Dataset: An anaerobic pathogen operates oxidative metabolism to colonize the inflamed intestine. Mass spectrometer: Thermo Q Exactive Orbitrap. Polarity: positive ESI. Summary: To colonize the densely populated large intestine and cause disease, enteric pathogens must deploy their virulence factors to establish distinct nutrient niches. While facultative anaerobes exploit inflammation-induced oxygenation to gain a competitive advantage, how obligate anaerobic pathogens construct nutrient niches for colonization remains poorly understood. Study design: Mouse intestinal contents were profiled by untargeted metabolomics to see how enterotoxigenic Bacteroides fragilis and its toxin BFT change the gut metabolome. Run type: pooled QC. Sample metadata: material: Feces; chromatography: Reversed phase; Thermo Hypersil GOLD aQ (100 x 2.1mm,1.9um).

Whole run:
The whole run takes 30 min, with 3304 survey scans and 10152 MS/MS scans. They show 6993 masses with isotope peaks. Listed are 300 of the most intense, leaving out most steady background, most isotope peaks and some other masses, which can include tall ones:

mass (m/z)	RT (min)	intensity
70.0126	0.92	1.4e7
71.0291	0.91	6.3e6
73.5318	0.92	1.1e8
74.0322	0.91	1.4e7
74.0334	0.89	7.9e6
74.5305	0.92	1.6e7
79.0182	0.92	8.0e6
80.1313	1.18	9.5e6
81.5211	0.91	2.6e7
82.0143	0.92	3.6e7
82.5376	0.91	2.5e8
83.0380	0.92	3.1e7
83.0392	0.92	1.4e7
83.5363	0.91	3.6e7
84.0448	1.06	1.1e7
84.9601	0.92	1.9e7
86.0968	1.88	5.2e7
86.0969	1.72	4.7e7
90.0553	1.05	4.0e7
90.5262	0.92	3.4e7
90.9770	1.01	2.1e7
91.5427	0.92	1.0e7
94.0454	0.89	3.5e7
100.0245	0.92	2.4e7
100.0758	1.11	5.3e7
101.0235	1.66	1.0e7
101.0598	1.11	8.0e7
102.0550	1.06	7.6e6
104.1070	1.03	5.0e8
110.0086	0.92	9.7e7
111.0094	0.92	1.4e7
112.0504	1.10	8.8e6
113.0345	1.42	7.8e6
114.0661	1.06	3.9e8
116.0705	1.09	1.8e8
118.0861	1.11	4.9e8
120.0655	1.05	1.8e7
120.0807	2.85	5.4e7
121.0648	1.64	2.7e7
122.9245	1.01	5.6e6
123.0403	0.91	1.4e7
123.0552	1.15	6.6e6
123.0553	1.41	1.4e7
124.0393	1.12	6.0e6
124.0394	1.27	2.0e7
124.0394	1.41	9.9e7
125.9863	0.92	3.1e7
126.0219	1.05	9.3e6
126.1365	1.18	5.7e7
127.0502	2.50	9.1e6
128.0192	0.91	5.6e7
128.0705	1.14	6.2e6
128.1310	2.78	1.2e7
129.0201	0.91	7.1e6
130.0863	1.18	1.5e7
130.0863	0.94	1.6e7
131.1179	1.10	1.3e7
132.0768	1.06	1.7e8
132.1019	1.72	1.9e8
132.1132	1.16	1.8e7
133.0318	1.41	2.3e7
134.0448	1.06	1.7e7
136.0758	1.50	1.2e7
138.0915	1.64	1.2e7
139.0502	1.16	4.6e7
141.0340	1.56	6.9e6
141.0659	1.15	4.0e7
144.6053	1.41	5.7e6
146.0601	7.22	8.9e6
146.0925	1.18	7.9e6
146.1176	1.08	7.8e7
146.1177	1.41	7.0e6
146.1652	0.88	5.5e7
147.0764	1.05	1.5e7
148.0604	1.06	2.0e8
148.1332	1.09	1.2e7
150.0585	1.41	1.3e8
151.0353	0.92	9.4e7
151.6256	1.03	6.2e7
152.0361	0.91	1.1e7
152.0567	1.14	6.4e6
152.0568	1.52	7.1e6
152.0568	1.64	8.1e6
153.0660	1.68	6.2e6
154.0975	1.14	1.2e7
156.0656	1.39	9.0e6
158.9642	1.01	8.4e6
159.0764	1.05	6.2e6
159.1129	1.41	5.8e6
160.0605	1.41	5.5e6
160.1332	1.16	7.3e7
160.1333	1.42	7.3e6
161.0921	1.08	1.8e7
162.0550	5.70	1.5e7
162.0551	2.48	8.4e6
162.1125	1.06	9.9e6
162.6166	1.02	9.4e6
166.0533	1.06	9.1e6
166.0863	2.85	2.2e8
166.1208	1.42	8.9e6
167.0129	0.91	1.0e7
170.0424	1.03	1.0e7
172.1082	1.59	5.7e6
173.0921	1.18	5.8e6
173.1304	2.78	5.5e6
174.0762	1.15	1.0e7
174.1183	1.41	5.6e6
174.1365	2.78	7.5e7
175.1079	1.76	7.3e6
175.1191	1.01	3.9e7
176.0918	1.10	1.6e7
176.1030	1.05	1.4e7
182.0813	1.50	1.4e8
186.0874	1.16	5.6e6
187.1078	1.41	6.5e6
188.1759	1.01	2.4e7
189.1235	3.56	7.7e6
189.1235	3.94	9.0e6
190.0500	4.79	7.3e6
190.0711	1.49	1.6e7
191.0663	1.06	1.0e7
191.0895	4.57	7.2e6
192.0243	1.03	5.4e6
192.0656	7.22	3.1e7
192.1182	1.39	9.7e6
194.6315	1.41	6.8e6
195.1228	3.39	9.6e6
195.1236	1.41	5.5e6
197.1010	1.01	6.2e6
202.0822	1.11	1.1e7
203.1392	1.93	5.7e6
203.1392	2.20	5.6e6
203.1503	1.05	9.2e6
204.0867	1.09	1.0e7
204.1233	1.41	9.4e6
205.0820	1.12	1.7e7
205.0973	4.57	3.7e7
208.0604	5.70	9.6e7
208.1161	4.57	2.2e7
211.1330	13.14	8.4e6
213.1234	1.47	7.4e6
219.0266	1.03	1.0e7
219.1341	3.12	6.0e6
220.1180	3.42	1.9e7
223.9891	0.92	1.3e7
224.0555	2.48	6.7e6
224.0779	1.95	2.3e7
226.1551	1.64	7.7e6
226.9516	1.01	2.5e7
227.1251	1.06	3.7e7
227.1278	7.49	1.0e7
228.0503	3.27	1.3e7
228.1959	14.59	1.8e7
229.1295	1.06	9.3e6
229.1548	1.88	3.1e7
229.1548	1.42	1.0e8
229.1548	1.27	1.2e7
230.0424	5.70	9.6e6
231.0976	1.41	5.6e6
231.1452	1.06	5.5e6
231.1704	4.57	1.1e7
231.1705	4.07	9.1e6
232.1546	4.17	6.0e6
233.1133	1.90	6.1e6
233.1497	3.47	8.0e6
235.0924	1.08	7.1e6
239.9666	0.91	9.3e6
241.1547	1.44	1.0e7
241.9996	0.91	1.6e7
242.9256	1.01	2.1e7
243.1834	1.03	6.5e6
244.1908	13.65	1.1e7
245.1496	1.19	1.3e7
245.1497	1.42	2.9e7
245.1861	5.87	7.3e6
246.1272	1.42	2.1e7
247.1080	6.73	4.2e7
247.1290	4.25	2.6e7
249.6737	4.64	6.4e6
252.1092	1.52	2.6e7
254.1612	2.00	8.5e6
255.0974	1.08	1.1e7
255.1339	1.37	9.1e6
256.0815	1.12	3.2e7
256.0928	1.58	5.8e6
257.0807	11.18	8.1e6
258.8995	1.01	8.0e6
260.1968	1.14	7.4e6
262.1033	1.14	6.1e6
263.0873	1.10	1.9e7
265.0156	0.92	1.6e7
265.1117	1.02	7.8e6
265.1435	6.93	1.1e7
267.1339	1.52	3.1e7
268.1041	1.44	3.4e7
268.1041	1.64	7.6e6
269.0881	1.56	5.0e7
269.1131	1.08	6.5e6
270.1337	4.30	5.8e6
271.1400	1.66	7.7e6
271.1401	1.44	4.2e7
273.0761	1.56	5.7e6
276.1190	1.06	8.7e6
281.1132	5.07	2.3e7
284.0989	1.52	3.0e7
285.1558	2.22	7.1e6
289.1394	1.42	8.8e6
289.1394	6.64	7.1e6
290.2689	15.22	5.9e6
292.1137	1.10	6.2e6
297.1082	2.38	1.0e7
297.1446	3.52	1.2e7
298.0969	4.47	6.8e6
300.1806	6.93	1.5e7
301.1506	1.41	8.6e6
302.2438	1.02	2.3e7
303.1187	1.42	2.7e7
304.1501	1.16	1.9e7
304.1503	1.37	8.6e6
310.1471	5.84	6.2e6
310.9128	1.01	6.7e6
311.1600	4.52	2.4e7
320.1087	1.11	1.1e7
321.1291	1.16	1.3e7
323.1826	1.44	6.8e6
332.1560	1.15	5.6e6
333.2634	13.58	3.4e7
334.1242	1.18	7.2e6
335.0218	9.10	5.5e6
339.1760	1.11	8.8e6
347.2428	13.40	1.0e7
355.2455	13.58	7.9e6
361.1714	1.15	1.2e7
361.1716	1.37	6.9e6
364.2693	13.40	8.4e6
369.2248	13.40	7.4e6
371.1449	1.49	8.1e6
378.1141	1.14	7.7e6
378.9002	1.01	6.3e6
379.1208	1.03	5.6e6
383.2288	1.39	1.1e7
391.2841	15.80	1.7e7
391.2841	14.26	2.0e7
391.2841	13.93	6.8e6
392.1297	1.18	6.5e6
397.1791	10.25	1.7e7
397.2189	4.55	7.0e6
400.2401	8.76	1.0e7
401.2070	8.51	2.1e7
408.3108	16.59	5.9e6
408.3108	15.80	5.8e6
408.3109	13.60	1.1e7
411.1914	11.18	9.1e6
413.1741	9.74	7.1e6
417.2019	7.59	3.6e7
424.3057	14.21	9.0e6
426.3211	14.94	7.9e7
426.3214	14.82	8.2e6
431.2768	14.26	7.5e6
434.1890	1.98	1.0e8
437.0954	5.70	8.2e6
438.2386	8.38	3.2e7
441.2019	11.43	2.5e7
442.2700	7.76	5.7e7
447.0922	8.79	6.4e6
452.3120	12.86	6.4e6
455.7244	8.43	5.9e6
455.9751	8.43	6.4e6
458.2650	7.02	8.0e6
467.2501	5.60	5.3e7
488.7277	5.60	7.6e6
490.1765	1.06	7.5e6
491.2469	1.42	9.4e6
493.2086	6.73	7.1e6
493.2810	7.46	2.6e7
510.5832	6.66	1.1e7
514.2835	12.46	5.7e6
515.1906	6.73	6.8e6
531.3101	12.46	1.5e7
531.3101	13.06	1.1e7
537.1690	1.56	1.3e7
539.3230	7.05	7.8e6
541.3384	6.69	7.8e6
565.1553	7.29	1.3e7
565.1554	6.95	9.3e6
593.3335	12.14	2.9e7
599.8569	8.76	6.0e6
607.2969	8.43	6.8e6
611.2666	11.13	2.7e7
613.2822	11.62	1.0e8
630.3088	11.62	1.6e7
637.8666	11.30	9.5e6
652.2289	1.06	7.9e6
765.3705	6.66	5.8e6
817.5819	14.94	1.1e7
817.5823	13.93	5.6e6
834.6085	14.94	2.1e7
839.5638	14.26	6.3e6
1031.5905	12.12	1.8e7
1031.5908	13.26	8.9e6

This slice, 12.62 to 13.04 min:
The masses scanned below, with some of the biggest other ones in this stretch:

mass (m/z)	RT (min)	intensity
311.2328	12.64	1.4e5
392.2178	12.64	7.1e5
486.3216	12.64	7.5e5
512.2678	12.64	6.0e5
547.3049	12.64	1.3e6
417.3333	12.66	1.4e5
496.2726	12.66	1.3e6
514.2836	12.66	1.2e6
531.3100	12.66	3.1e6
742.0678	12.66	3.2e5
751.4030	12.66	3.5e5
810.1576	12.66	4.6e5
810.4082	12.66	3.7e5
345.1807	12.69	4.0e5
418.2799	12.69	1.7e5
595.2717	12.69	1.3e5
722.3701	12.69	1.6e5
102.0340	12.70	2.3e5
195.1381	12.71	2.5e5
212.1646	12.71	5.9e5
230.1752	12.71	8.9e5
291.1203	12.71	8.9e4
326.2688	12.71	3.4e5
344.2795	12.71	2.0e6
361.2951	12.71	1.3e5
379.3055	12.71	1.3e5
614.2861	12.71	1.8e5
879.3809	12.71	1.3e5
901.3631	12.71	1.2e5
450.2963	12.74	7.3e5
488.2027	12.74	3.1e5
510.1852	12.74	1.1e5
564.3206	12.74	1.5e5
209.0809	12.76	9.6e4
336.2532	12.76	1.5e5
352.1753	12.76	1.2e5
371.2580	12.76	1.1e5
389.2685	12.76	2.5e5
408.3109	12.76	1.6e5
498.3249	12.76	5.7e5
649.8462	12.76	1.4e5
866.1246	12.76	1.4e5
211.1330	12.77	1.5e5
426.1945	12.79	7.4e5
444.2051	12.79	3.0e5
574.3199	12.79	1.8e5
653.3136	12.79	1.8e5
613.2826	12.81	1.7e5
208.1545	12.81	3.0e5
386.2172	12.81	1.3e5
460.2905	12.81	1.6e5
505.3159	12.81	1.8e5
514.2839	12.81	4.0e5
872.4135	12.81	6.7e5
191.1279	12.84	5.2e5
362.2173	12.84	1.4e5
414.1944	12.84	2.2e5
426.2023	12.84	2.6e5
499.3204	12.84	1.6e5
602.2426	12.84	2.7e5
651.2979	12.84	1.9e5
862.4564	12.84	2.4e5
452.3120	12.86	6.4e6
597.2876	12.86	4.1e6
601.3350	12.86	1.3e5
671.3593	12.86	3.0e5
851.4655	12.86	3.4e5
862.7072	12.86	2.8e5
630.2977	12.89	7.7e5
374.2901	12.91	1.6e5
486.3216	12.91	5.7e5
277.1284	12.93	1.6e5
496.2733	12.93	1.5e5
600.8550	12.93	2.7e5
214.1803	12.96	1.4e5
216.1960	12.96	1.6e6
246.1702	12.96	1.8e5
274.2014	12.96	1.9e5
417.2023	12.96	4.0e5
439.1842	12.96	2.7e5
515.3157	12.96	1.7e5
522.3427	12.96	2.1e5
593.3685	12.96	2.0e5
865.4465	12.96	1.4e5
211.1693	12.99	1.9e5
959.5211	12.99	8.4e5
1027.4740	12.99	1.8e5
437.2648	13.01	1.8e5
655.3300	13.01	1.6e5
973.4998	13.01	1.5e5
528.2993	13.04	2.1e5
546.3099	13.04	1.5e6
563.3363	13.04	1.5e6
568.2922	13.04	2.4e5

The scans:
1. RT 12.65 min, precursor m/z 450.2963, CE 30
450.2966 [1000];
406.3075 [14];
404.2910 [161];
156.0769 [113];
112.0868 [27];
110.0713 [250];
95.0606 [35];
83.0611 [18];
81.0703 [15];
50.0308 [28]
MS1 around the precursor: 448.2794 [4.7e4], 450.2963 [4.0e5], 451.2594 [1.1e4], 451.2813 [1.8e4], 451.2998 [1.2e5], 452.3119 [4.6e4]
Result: Fragment formulas: 404.2910 C23H38N3O3+, 156.0769 C6H10N3O2+, 110.0713 C5H8N3+. C24H40N3O5+; most likely C24H39N3O5 as [M+H]+. No structure assigned.

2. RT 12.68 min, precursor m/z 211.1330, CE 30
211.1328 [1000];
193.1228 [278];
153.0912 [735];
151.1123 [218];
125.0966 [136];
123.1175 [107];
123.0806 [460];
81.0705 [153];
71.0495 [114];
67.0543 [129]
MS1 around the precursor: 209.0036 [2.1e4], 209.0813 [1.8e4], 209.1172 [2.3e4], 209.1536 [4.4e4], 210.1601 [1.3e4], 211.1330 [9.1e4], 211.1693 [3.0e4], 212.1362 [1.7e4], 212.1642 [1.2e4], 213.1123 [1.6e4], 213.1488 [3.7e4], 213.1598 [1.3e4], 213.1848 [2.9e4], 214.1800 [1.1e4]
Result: Assigned ions: 193.1228 C12H17O2+, 153.0912 C9H13O2+, 151.1123 C10H15O+, 125.0966 C8H13O+, 123.0806 C8H11O+, 81.0705 C6H9+. C12H19O3+; most likely C12H18O3 as [M+H]+. No structure assigned.

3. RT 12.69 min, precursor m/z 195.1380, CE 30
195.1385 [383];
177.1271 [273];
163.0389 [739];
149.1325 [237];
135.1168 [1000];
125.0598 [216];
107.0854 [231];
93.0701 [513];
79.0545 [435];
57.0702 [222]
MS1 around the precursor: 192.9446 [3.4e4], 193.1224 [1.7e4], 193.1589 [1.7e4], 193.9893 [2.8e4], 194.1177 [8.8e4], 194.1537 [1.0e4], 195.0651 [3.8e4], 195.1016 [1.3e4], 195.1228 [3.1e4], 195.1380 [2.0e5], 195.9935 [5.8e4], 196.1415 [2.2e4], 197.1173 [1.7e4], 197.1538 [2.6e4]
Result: Assigned ions: 177.1271 C12H17O+, 149.1325 C11H17+, 135.1168 C10H15+, 107.0854 C8H11+, 93.0701 C7H9+, 79.0545 C6H7+. Composition C12H19O2+; not identified further.

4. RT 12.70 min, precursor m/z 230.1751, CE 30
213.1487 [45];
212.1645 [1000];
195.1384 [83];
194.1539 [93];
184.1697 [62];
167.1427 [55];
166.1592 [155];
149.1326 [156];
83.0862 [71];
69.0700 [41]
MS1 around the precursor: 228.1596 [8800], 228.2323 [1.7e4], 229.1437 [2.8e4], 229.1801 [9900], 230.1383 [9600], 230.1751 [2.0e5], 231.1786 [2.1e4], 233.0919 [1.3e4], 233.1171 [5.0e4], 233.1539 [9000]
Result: Fragment formulas: 212.1645 C12H22NO2+, 166.1592 C11H20N+, 149.1326 C11H17+. C12H24NO3+; most likely C12H23NO3 as [M+H]+. No structure assigned.
Candidates for C12H23NO3 [M+H]+, with the chance of each:
  12-amino-12-oxododecanoic acid, NC(=O)CCCCCCCCCCC(=O)O (in silico), p=0.21
  none of these, p=0.79

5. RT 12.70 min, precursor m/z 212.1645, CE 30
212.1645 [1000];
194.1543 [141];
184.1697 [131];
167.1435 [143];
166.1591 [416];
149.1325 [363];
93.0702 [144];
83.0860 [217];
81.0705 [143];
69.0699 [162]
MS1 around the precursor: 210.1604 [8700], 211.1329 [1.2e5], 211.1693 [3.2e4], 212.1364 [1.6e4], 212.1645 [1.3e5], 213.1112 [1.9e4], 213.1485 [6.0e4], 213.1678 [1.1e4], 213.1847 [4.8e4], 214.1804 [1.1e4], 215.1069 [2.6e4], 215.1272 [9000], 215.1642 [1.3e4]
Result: Comes out with scan 4, and together they fit one molecule, C12H23NO3, as [M+H]+ there and [M+H-H2O]+ here. That would make the ion C12H22NO2+.

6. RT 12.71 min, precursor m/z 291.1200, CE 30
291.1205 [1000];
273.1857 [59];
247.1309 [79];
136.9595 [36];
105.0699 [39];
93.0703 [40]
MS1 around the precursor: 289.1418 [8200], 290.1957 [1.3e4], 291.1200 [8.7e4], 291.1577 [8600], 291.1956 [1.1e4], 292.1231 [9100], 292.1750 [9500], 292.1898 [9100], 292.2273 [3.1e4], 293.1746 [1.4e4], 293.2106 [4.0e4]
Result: Peaks explained: 247.1309 C13H20NaO3+, 105.0699 C8H9+, 93.0703 C7H9+. Best ion formula, uncertain: C14H20NaO5+.
Candidates for C14H20O5 [M+Na]+, with the chance of each:
  5-(3-ethoxycarbonylcyclopent-2-en-1-yl)-3-oxohexanoic acid, CCOC(=O)C1=CC(C(C)CC(=O)CC(=O)O)CC1, p=0.18
  none of these, p=0.82

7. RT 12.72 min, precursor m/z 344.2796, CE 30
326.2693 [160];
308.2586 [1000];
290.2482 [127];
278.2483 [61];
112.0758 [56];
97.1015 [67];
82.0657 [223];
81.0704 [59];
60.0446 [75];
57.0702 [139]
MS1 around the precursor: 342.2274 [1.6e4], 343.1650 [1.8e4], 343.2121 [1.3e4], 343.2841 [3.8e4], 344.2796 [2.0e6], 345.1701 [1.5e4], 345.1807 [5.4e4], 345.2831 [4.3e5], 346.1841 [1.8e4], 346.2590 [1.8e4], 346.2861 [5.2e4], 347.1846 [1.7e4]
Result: Assigned ions: 326.2693 C19H36NO3+, 308.2586 C19H34NO2+, 82.0657 C5H8N+. Composition C19H38NO4+; not identified further.

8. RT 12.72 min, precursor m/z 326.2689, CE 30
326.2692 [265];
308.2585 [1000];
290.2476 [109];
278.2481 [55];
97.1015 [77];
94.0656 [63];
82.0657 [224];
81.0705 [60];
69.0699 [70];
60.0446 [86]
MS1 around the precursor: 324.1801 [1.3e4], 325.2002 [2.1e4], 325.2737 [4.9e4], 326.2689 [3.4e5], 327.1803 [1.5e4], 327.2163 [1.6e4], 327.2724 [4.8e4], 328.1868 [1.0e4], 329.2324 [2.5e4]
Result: Elutes with scan 7, whose fragments include this mass, so it may be a piece broken off in the ion source. Going by this scan only: Assigned ions: 308.2585 C19H34NO2+, 290.2476 C19H32NO+, 82.0657 C5H8N+. Composition C19H36NO3+; not identified further.

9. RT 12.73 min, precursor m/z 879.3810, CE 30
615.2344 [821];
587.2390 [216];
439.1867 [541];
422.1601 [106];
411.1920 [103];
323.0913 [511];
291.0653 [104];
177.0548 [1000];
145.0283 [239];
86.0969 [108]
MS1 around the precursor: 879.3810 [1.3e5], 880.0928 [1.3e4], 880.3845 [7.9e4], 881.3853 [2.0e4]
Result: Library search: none. No confident formula. Low-mass fragments fit 86.0969 C5H12N+.

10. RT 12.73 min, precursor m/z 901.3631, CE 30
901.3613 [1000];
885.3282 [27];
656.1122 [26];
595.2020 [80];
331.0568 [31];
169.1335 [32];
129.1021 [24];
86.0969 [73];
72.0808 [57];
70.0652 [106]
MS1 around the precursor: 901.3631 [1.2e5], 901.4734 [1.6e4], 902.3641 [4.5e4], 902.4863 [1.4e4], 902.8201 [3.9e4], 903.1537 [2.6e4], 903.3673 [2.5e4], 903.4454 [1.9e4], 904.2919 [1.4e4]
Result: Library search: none. No confident formula. Low-mass fragments fit 169.1335 C9H17N2O+, 129.1021 C6H13N2O+, 86.0969 C5H12N+, 72.0808 C4H10N+, 70.0652 C4H8N+. Often a marker: 86.0969 (leucine or isoleucine immonium), 70.0652 (proline immonium); isomers are possible.

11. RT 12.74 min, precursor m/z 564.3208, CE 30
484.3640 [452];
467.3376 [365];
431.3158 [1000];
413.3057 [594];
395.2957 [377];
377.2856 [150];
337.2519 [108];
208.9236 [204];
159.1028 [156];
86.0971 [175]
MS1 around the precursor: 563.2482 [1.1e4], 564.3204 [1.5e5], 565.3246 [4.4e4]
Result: Assigned ions: 484.3640 C27H50NO6+, 467.3376 C27H47O6+, 337.2519 C24H33O+. Composition C27H50NO9S+; not identified further.

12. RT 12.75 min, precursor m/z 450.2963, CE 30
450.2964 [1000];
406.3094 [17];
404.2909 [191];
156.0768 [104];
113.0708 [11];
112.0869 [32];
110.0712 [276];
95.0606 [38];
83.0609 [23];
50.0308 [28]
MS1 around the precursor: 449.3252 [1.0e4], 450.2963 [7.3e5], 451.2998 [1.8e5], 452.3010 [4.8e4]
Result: Fragment formulas: 404.2909 C23H38N3O3+, 110.0712 C5H8N3+. C24H40N3O5+; most likely C24H39N3O5 as [M+H]+. No structure assigned.

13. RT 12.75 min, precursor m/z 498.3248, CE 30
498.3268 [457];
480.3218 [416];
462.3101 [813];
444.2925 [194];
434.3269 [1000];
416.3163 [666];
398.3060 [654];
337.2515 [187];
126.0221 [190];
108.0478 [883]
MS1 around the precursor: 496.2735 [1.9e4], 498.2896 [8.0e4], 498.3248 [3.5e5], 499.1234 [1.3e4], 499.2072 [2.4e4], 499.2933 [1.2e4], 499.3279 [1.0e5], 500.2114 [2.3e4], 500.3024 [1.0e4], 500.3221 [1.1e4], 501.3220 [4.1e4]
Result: C27H48NO5S+; most likely C27H47NO5S as [M+H]+. No structure assigned.
Candidates for C27H47NO5S [M+H]+, with the chance of each:
  CC(CCC(=O)NCCS(C)=O)C1CCC2C3C(O)CC4CC(O)CCC4(C)C3CC(O)C12C, p=0.19
  CC(CCC(=O)NCCS(C)=O)C1CCC2C3C(O)C(O)C4CC(O)CCC4(C)C3CCC12C (in silico), p=0.11
  none of these, p=0.70

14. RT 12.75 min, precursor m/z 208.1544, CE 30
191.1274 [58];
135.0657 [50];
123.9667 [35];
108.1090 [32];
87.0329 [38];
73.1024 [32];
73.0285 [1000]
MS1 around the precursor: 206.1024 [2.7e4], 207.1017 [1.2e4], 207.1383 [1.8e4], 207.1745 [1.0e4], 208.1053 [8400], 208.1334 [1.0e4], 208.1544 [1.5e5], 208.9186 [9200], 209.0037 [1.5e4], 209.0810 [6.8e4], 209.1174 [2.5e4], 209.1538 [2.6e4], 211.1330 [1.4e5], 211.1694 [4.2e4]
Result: Assigned product ions: 191.1274 C9H19O4+, 135.0657 C5H11O4+, 73.0285 C3H5O2+. Composition C9H22NO4+; not identified further.

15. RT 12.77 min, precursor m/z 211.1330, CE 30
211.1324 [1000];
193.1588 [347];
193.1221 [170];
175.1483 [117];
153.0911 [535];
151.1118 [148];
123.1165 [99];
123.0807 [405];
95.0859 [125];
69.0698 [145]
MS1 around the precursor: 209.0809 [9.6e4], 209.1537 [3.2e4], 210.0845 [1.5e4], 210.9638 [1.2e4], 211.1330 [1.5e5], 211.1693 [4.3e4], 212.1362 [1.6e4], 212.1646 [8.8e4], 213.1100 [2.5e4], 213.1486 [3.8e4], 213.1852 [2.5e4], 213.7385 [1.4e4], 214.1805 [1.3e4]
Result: Fragment formulas: 153.0911 C9H13O2+, 123.0807 C8H11O+. C12H19O3+; most likely C12H18O3 as [M+H]+. No structure assigned.

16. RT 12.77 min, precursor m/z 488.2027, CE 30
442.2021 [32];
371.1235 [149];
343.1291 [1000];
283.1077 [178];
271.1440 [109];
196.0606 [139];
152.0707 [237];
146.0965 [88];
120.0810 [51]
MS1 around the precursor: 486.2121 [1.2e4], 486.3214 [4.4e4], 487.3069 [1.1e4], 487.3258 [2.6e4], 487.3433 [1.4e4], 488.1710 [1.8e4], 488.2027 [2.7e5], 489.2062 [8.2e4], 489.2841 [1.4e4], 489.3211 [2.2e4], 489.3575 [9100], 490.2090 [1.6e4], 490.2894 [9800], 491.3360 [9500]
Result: Fragment formulas: 343.1291 C18H19N2O5+, 283.1077 C16H15N2O3+, 152.0707 C8H10NO2+. C24H30N3O8+; most likely C24H29N3O8 as [M+H]+. No structure assigned. Class: Carboxylic acids and derivatives.

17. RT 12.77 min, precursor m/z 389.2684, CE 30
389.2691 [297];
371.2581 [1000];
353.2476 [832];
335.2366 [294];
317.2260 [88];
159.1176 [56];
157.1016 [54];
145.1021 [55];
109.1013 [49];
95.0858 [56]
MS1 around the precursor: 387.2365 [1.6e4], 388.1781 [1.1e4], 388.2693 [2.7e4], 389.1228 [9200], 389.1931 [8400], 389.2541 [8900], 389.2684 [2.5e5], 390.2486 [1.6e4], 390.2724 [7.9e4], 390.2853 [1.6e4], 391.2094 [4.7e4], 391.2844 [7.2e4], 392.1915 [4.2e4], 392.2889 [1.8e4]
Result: C24H37O4+; most likely C24H40O6 as [M+H-2H2O]+. No structure assigned. This scan alone may not settle the call.
Candidates, with the chance of each:
  3beta,7alpha,12alpha-Trihydroxychol-5-en-24-oic Acid, CC(CCC(=O)O)C1CCC2C3C(O)C=C4CC(O)CCC4(C)C3CC(O)C12C as [M+H-H2O]+, p=0.09
  CC(CCC(=O)O)C1CCC2C3C(O)C(O)C4CC(O)CCC4(C)C3CC(O)C12C as [M+H-2H2O]+, p=0.04
  CC(CCC(=O)O)C1CCC2C3C(=O)C(O)C4CC(O)CCC4(C)C3CCC12C as [M+H-H2O]+, p=0.03
  none of these, p=0.84

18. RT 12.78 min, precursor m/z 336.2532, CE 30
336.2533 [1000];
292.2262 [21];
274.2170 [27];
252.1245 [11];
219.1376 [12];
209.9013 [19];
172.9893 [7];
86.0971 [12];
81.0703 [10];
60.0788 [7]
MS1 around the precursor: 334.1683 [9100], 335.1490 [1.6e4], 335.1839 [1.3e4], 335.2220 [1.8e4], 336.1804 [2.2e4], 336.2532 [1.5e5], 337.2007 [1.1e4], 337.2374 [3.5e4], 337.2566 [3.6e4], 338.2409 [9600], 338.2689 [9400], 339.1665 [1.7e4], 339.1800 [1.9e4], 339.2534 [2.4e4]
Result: Composition C20H34NO3+; not identified further.

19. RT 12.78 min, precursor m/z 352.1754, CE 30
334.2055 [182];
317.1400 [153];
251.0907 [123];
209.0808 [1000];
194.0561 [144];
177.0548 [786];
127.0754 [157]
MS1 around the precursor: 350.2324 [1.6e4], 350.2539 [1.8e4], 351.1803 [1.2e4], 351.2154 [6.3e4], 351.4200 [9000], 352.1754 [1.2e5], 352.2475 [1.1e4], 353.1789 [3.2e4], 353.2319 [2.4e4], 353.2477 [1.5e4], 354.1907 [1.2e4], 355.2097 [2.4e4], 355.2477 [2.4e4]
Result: Peaks explained: 209.0808 C11H13O4+, 177.0548 C10H9O3+, 127.0754 C7H11O2+. C18H26NO6+; most likely C18H22O6 as [M+NH4]+. No structure assigned.
Candidates for C18H22O6 [M+NH4]+, with the chance of each:
  COc1c(C)c2c(c(OC)c1CC=C(C)CCC(=O)O)C(=O)OC2, p=0.13
  COC(=O)C=Cc1ccc(OC(=O)CCCCC(C)=O)c(OC)c1 (in silico), p=0.03
  none of these, p=0.84

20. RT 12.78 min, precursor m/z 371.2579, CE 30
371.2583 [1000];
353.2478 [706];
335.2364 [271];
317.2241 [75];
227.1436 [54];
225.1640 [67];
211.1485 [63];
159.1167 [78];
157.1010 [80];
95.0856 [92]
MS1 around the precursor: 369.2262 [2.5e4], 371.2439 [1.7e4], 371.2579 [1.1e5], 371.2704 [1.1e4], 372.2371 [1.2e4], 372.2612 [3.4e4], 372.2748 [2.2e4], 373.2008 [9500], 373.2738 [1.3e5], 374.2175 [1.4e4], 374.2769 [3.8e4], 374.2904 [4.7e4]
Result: Comes out with scan 17, whose fragments include this mass, so it may be a piece formed before the scan. From this scan alone: Assigned product ions: 353.2478 C24H33O2+, 335.2364 C24H31O+, 225.1640 C17H21+, 159.1167 C12H15+, 157.1010 C12H13+, 95.0856 C7H11+. Composition C24H35O3+; not identified further. Class: Steroids and steroid derivatives.

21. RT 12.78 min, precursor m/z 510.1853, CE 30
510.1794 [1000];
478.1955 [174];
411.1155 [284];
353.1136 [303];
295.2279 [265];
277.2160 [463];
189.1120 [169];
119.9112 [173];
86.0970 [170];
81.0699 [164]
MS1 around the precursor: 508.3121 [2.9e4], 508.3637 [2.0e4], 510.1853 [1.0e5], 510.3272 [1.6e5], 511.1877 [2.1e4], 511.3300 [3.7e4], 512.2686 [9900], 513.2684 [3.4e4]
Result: Appears at about the same time as scan 16, and together they fit one molecule, C24H29N3O8, as [M+H]+ there and [M+Na]+ here. Without that clue: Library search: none. No confident formula. Low-mass fragments fit 81.0699 C6H9+. The spectrum may be mixed.

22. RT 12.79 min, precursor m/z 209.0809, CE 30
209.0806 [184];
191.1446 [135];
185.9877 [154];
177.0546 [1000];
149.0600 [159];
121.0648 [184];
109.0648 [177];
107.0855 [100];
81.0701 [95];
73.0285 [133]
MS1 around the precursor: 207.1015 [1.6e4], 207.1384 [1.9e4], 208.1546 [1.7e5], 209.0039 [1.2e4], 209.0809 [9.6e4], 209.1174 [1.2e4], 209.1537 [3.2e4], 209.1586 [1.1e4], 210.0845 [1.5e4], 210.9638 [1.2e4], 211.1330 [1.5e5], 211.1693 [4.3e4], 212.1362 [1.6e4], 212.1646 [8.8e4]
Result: Elutes with scan 19, which has this ion among its fragments, so it may be a piece formed before the scan. Going by this scan only: Peaks explained: 177.0546 C10H9O3+, 121.0648 C8H9O+. Composition C11H13O4+; not identified further.
Candidates for C11H12O4 [M+H]+, with the chance of each:
  Methyl ferulate, COC(=O)C=Cc1ccc(O)c(OC)c1, p=0.14
  Sinapaldehyde, COc1cc(C=CC=O)cc(OC)c1O, p=0.06
  none of these, p=0.80

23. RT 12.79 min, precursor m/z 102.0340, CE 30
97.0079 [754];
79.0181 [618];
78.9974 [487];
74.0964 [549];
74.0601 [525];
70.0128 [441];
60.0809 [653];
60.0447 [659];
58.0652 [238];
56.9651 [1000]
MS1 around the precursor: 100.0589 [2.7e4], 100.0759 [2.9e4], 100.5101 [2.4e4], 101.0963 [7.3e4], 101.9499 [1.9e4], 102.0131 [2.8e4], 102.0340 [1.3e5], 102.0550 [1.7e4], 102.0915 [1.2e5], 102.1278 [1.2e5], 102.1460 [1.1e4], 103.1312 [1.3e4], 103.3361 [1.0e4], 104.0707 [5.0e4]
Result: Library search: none. No confident formula. The spectrum may be mixed.

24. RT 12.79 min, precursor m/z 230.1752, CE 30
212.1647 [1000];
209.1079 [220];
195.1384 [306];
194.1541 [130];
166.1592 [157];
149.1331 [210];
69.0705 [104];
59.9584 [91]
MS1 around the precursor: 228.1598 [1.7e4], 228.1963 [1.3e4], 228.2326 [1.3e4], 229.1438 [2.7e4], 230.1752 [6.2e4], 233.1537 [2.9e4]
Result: Assigned product ions: 212.1647 C12H22NO2+, 195.1384 C12H19O2+, 166.1592 C11H20N+, 149.1331 C11H17+. C12H24NO3+; most likely C12H23NO3 as [M+H]+. No structure assigned.

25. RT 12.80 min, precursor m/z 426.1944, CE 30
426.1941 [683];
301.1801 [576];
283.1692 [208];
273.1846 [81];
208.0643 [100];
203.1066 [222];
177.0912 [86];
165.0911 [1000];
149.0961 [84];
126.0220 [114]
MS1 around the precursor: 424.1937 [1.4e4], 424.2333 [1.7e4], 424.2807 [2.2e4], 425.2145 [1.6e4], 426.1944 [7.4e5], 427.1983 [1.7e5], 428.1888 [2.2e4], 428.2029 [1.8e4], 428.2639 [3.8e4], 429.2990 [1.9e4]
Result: Peaks explained: 301.1801 C19H25O3+, 203.1066 C13H15O2+, 165.0911 C10H13O2+. C21H32NO6S+; most likely C21H31NO6S as [M+H]+. No structure assigned.

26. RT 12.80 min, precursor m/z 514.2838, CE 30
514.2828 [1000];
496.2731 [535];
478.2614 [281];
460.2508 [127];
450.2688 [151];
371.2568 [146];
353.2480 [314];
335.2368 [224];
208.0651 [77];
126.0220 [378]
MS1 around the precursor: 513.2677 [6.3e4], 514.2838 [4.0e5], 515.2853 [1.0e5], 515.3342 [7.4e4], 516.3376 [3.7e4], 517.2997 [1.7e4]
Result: Assigned product ions: 496.2731 C26H42NO6S+, 478.2614 C26H40NO5S+, 450.2688 C25H40NO4S+, 353.2480 C24H33O2+, 335.2368 C24H31O+, 126.0220 C2H8NO3S+. C26H44NO7S+; most likely C26H43NO7S as [M+H]+. No structure assigned.
Candidates for C26H43NO7S [M+H]+, with the chance of each:
  CC(CCC(=O)NCCS(=O)(=O)O)C1CCC2C3C(=O)C(O)C4CC(O)CCC4(C)C3CCC12C (in silico), p=0.11
  7-oxo-taurodeoxycholate, CC(CCC(=O)NCCS(=O)(=O)O)C1CCC2C3C(=O)CC4CC(O)CCC4(C)C3CC(O)C12C, p=0.06
  none of these, p=0.83

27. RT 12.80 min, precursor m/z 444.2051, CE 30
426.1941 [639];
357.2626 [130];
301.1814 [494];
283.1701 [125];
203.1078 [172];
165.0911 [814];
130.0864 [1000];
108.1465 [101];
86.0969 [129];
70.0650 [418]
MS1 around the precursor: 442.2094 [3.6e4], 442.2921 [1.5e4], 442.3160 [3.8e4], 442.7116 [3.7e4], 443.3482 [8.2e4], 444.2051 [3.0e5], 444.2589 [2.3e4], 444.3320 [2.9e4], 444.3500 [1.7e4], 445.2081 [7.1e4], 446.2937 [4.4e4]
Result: Best ion formula, uncertain: C21H34NO7S+. Another ion of the same compound would help confirm this.

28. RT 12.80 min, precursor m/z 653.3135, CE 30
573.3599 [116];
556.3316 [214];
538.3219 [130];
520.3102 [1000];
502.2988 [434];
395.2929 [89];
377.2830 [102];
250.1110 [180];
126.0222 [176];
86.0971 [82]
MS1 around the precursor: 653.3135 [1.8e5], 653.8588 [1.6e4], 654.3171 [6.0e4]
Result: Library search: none. No confident formula.

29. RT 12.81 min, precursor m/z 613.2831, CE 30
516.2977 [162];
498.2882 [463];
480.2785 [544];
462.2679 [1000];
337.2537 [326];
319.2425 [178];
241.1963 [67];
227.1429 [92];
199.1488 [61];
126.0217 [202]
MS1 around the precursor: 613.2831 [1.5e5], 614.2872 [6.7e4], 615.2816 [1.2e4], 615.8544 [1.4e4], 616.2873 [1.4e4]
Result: Peaks explained: 337.2537 C24H33O+, 126.0217 C2H8NO3S+. Composition C26H49N2O10S2+; not identified further.

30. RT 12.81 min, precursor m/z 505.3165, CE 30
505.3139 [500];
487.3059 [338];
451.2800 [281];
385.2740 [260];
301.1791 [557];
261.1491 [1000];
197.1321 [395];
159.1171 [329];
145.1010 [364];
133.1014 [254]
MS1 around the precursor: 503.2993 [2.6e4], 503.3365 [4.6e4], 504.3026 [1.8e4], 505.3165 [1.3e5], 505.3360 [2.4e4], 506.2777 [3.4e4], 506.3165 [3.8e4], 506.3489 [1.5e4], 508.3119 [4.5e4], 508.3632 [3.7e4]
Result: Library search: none. No confident formula. Mass differences fit H2O to 487.3059. Low-mass fragments fit 159.1171 C12H15+, 145.1010 C11H13+, 133.1014 C10H13+.

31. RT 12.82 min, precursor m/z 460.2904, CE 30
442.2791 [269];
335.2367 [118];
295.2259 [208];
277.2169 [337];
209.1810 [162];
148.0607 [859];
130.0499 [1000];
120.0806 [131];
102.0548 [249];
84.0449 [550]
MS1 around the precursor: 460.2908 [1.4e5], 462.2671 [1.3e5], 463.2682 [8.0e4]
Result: Peaks explained: 148.0607 C5H10NO4+, 130.0499 C5H8NO3+. C23H42NO8+; most likely C23H41NO8 as [M+H]+. No structure assigned. Class: Carboxylic acids and derivatives.
Candidates for C23H41NO8 [M+H]+, with the chance of each:
  O=C(O)CCCCCCCC(O)CCCCCCCCC(=O)NC(CCC(=O)O)C(=O)O (in silico), p=0.13
  CCCCCCCCC1OOC(CCCCCCCC(=O)NC(CCC(=O)O)C(=O)O)O1 (in silico), p=0.03
  none of these, p=0.84

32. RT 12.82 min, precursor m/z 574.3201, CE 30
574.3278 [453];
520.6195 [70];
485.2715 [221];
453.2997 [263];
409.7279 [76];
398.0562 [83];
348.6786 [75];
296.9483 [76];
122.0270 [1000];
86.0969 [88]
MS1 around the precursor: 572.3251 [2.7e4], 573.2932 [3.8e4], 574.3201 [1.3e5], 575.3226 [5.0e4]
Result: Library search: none. Candidate ion formulas, none certain: C32H48NO6S+, score 0.63. Assuming C32H48NO6S+: peaks explained: 453.2997 C29H41O4+, 122.0270 C3H8NO2S+.

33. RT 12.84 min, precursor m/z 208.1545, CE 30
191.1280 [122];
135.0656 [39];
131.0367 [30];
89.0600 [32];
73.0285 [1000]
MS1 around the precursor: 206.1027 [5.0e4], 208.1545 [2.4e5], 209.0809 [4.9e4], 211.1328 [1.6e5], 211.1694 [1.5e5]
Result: Fragment formulas: 191.1280 C9H19O4+, 73.0285 C3H5O2+. Composition C9H22NO4+; not identified further.

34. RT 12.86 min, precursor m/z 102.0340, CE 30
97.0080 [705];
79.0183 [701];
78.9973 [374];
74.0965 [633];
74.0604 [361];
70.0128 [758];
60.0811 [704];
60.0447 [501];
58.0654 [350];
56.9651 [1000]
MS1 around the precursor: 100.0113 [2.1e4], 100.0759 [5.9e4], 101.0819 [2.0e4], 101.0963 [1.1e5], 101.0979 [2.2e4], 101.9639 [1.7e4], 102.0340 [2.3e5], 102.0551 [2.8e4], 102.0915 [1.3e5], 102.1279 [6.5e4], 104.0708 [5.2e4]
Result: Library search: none. No confident formula. The spectrum may be mixed.

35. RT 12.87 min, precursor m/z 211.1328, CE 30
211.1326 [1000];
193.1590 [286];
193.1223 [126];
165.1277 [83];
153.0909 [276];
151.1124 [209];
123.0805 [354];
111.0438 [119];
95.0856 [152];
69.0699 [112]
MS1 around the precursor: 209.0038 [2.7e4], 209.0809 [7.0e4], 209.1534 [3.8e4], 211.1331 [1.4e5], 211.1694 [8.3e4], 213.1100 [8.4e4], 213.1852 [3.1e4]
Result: Fragment formulas: 153.0909 C9H13O2+, 151.1124 C10H15O+, 123.0805 C8H11O+, 95.0856 C7H11+. Composition C12H19O3+; not identified further.

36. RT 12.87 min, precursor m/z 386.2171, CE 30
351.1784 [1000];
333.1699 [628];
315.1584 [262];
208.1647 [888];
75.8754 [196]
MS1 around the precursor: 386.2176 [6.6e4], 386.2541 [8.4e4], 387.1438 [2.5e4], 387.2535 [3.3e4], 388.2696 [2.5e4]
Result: Assigned product ions: 333.1699 C19H25O5+, 315.1584 C19H23O4+. Best ion formula, uncertain: C19H32NO7+. The spectrum may be mixed.

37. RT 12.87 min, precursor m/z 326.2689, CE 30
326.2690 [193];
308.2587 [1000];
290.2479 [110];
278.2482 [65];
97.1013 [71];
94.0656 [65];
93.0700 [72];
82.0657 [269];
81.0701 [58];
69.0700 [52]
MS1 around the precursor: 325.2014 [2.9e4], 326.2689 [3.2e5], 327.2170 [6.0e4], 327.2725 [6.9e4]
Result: Appears at about the same time as scan 7, which has this ion among its fragments, so it may be a piece formed before the scan. From this scan alone: Fragment formulas: 308.2587 C19H34NO2+, 290.2479 C19H32NO+, 82.0657 C5H8N+. Composition C19H36NO3+; not identified further.

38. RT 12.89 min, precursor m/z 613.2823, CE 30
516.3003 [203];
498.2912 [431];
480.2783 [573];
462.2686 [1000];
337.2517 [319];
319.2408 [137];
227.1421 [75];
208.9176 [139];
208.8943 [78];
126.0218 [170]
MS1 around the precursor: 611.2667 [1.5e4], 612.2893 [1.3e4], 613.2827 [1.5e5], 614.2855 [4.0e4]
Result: Fragments: 516.3003 C26H46NO7S+, 498.2912 C23H48NO6S2+, 337.2517 C16H37N2O3S+. Composition C26H49N2O10S2+; not identified further.

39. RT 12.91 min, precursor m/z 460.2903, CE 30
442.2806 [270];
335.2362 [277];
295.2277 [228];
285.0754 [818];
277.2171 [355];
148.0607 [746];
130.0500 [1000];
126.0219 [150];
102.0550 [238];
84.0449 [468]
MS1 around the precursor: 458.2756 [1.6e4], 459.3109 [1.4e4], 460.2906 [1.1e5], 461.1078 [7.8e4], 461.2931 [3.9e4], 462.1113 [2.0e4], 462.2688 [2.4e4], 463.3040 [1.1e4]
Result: Peaks explained: 148.0607 C5H10NO4+, 130.0500 C5H8NO3+. C23H42NO8+; most likely C23H41NO8 as [M+H]+. No structure assigned.
Candidates for C23H41NO8 [M+H]+, with the chance of each:
  O=C(O)CCCCCCCC(O)CCCCCCCCC(=O)NC(CCC(=O)O)C(=O)O (in silico), p=0.13
  CCCCCCCCC1OOC(CCCCCCCC(=O)NC(CCC(=O)O)C(=O)O)O1 (in silico), p=0.03
  none of these, p=0.84

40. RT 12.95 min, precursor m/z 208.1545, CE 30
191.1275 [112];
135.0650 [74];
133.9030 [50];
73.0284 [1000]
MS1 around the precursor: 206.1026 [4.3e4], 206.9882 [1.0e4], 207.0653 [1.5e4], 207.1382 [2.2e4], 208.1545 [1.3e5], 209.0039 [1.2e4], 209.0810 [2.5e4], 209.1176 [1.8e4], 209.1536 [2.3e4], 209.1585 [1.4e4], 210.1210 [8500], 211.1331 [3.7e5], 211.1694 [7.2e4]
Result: Fragments: 191.1275 C9H19O4+, 73.0284 C3H5O2+. [M+NH4]+ of C9H18O4; best candidate, uncertain: 2-(2-butoxyethoxy)ethyl formate, CCCCOCCOCCOC=O. Class: Carboxylic acids and derivatives.
Candidates for C9H18O4 [M+NH4]+, with the chance of each:
  2-(2-butoxyethoxy)ethyl formate, CCCCOCCOCCOC=O, p=0.68
  none of these, p=0.32

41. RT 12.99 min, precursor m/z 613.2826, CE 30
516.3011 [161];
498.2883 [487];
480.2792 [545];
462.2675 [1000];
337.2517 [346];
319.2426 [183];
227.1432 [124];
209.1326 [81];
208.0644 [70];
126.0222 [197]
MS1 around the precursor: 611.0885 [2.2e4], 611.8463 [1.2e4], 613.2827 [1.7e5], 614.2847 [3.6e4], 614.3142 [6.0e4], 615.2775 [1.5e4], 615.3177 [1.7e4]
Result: Assigned ions: 480.2792 C22H42NO10+, 337.2517 C16H37N2O3S+, 126.0222 C2H8NO3S+. Composition C26H49N2O10S2+; not identified further.

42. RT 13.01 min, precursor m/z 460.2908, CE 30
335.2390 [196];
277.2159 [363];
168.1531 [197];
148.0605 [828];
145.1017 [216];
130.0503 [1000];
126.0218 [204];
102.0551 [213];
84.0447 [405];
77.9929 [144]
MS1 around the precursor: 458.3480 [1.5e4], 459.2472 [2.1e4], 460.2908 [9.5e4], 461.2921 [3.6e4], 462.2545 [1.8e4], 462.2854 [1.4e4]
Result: Assigned ions: 148.0605 C5H10NO4+, 130.0503 C5H8NO3+, 84.0447 C4H6NO+. C23H42NO8+; most likely C23H41NO8 as [M+H]+. No structure assigned.
Candidates for C23H41NO8 [M+H]+, with the chance of each:
  O=C(O)CCCCCCCC(O)CCCCCCCCC(=O)NC(CCC(=O)O)C(=O)O (in silico), p=0.13
  CCCCCCCCC1OOC(CCCCCCCC(=O)NC(CCC(=O)O)C(=O)O)O1 (in silico), p=0.03
  none of these, p=0.84

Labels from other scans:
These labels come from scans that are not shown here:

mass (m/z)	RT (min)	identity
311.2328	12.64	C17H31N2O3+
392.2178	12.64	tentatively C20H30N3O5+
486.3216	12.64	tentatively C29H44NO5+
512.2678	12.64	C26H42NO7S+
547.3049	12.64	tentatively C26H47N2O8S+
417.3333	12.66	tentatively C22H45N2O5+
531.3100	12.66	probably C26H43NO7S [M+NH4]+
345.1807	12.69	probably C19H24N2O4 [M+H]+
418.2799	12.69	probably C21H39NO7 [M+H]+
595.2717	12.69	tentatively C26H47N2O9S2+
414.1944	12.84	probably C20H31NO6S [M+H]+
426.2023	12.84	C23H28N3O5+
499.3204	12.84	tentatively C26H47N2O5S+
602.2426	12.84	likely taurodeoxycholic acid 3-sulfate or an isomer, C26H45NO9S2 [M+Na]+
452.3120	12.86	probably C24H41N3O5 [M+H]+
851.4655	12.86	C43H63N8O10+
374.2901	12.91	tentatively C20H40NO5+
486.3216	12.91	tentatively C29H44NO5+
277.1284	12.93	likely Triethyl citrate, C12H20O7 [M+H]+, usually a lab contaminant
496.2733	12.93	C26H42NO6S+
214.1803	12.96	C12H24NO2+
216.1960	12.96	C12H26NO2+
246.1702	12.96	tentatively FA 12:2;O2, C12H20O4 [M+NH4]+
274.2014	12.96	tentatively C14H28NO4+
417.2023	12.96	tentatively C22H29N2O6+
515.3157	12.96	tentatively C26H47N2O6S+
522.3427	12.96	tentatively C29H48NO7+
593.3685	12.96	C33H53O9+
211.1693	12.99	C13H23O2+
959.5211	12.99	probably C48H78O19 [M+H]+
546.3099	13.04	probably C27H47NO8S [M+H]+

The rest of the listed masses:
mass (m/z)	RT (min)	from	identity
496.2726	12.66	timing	probably [M+H-H2O]+ of the molecule that gives 531.3100 (C26H43NO7S)
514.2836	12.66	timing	probably [M+H]+ of the molecule that gives 531.3100 (C26H43NO7S)
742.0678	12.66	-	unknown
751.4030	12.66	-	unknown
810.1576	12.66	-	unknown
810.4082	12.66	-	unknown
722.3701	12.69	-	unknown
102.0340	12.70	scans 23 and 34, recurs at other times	unknown (perhaps background, or a peak's tail)
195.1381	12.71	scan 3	C12H19O2+
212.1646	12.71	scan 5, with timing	probably [M+H-H2O]+ of the molecule that gives 230.1752 (C12H23NO3)
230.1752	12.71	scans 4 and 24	probably C12H23NO3 [M+H]+
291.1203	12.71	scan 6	tentatively C14H20NaO5+
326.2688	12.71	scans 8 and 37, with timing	C19H36NO3+, probably an in-source fragment of the molecule that gives 344.2795 (C19H38NO4+)
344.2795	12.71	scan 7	C19H38NO4+
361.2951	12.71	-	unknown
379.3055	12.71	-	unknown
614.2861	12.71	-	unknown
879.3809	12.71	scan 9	unknown
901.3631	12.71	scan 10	unknown
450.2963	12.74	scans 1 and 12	probably C24H39N3O5 [M+H]+
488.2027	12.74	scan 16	probably C24H29N3O8 [M+H]+
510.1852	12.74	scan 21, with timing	probably [M+Na]+ of the molecule that gives 488.2027 (C24H29N3O8)
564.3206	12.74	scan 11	probably C27H50NO9S+
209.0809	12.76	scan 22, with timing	C11H13O4+, probably an in-source fragment of the molecule that gives 352.1753 (C18H22O6)
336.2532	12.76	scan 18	probably C20H34NO3+
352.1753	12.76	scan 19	probably C18H22O6 [M+NH4]+
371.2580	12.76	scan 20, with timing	C24H35O3+, probably an in-source fragment of the molecule that gives 389.2685 (C24H40O6)
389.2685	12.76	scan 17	probably C24H40O6 [M+H-2H2O]+
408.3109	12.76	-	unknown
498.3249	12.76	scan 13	probably C27H47NO5S [M+H]+
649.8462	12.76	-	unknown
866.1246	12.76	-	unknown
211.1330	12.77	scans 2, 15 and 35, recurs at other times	probably C12H18O3 [M+H]+ (perhaps background, or a peak's tail)
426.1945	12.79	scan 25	probably C21H31NO6S [M+H]+
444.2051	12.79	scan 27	tentatively C21H34NO7S+
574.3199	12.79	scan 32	unknown
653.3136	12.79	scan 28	unknown
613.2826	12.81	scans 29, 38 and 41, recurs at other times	probably C26H49N2O10S2+ (perhaps background, or a peak's tail)
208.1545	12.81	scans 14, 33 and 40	tentatively 2-(2-butoxyethoxy)ethyl formate, C9H18O4 [M+NH4]+
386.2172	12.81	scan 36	tentatively C19H32NO7+ (the spectrum may be mixed)
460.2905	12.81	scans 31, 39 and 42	probably C23H41NO8 [M+H]+
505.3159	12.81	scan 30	unknown
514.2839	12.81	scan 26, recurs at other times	probably C26H43NO7S [M+H]+ (perhaps background, or a peak's tail)
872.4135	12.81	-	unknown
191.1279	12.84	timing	probably [M+H]+ of the molecule that gives 208.1545 (tentatively 2-(2-butoxyethoxy)ethyl formate)
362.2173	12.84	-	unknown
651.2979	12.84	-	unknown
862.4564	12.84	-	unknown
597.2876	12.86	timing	probably [M+NH4]+ of the molecule that gives 602.2426 (likely taurodeoxycholic acid 3-sulfate or an isomer)
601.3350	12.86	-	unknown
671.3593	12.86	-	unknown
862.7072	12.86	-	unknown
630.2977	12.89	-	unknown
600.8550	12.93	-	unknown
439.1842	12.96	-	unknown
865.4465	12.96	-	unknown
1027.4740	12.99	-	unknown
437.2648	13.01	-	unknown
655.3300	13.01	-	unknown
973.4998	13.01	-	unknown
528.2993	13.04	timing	probably [M+H-H2O]+ of the molecule that gives 546.3099 (C27H47NO8S)
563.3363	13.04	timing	probably [M+NH4]+ of the molecule that gives 546.3099 (C27H47NO8S)
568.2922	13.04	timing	probably [M+Na]+ of the molecule that gives 546.3099 (C27H47NO8S)

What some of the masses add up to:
- At 12.66 min, 3 masses probably come from one molecule, C26H43NO7S: 531.3100 [M+NH4]+, 514.2836 [M+H]+ and 496.2726 [M+H-H2O]+.
- At 12.71 min, 2 masses probably come from one molecule, C12H23NO3: 230.1752 [M+H]+ and 212.1646 [M+H-H2O]+.
- At 12.74 min, 2 masses probably come from one molecule, C24H29N3O8: 488.2027 [M+H]+ and 510.1852 [M+Na]+.
- At 12.76 min, 2 masses probably come from one molecule, C18H22O6: 352.1753 [M+NH4]+ and 209.0809 fragment.
- At 12.76 min, 2 masses probably come from one molecule, C24H40O6: 389.2685 [M+H-2H2O]+ and 371.2580 fragment.
- At 12.81 min, 2 masses probably come from one molecule, tentatively 2-(2-butoxyethoxy)ethyl formate (C9H18O4): 208.1545 [M+NH4]+ and 191.1279 [M+H]+.
- At 12.84 min, 2 masses probably come from one molecule, likely taurodeoxycholic acid 3-sulfate or an isomer (C26H45NO9S2): 602.2426 [M+Na]+ and 597.2876 [M+NH4]+.
- At 13.04 min, 4 masses probably come from one molecule, C27H47NO8S: 546.3099 [M+H]+, 568.2922 [M+Na]+, 563.3363 [M+NH4]+ and 528.2993 [M+H-H2O]+.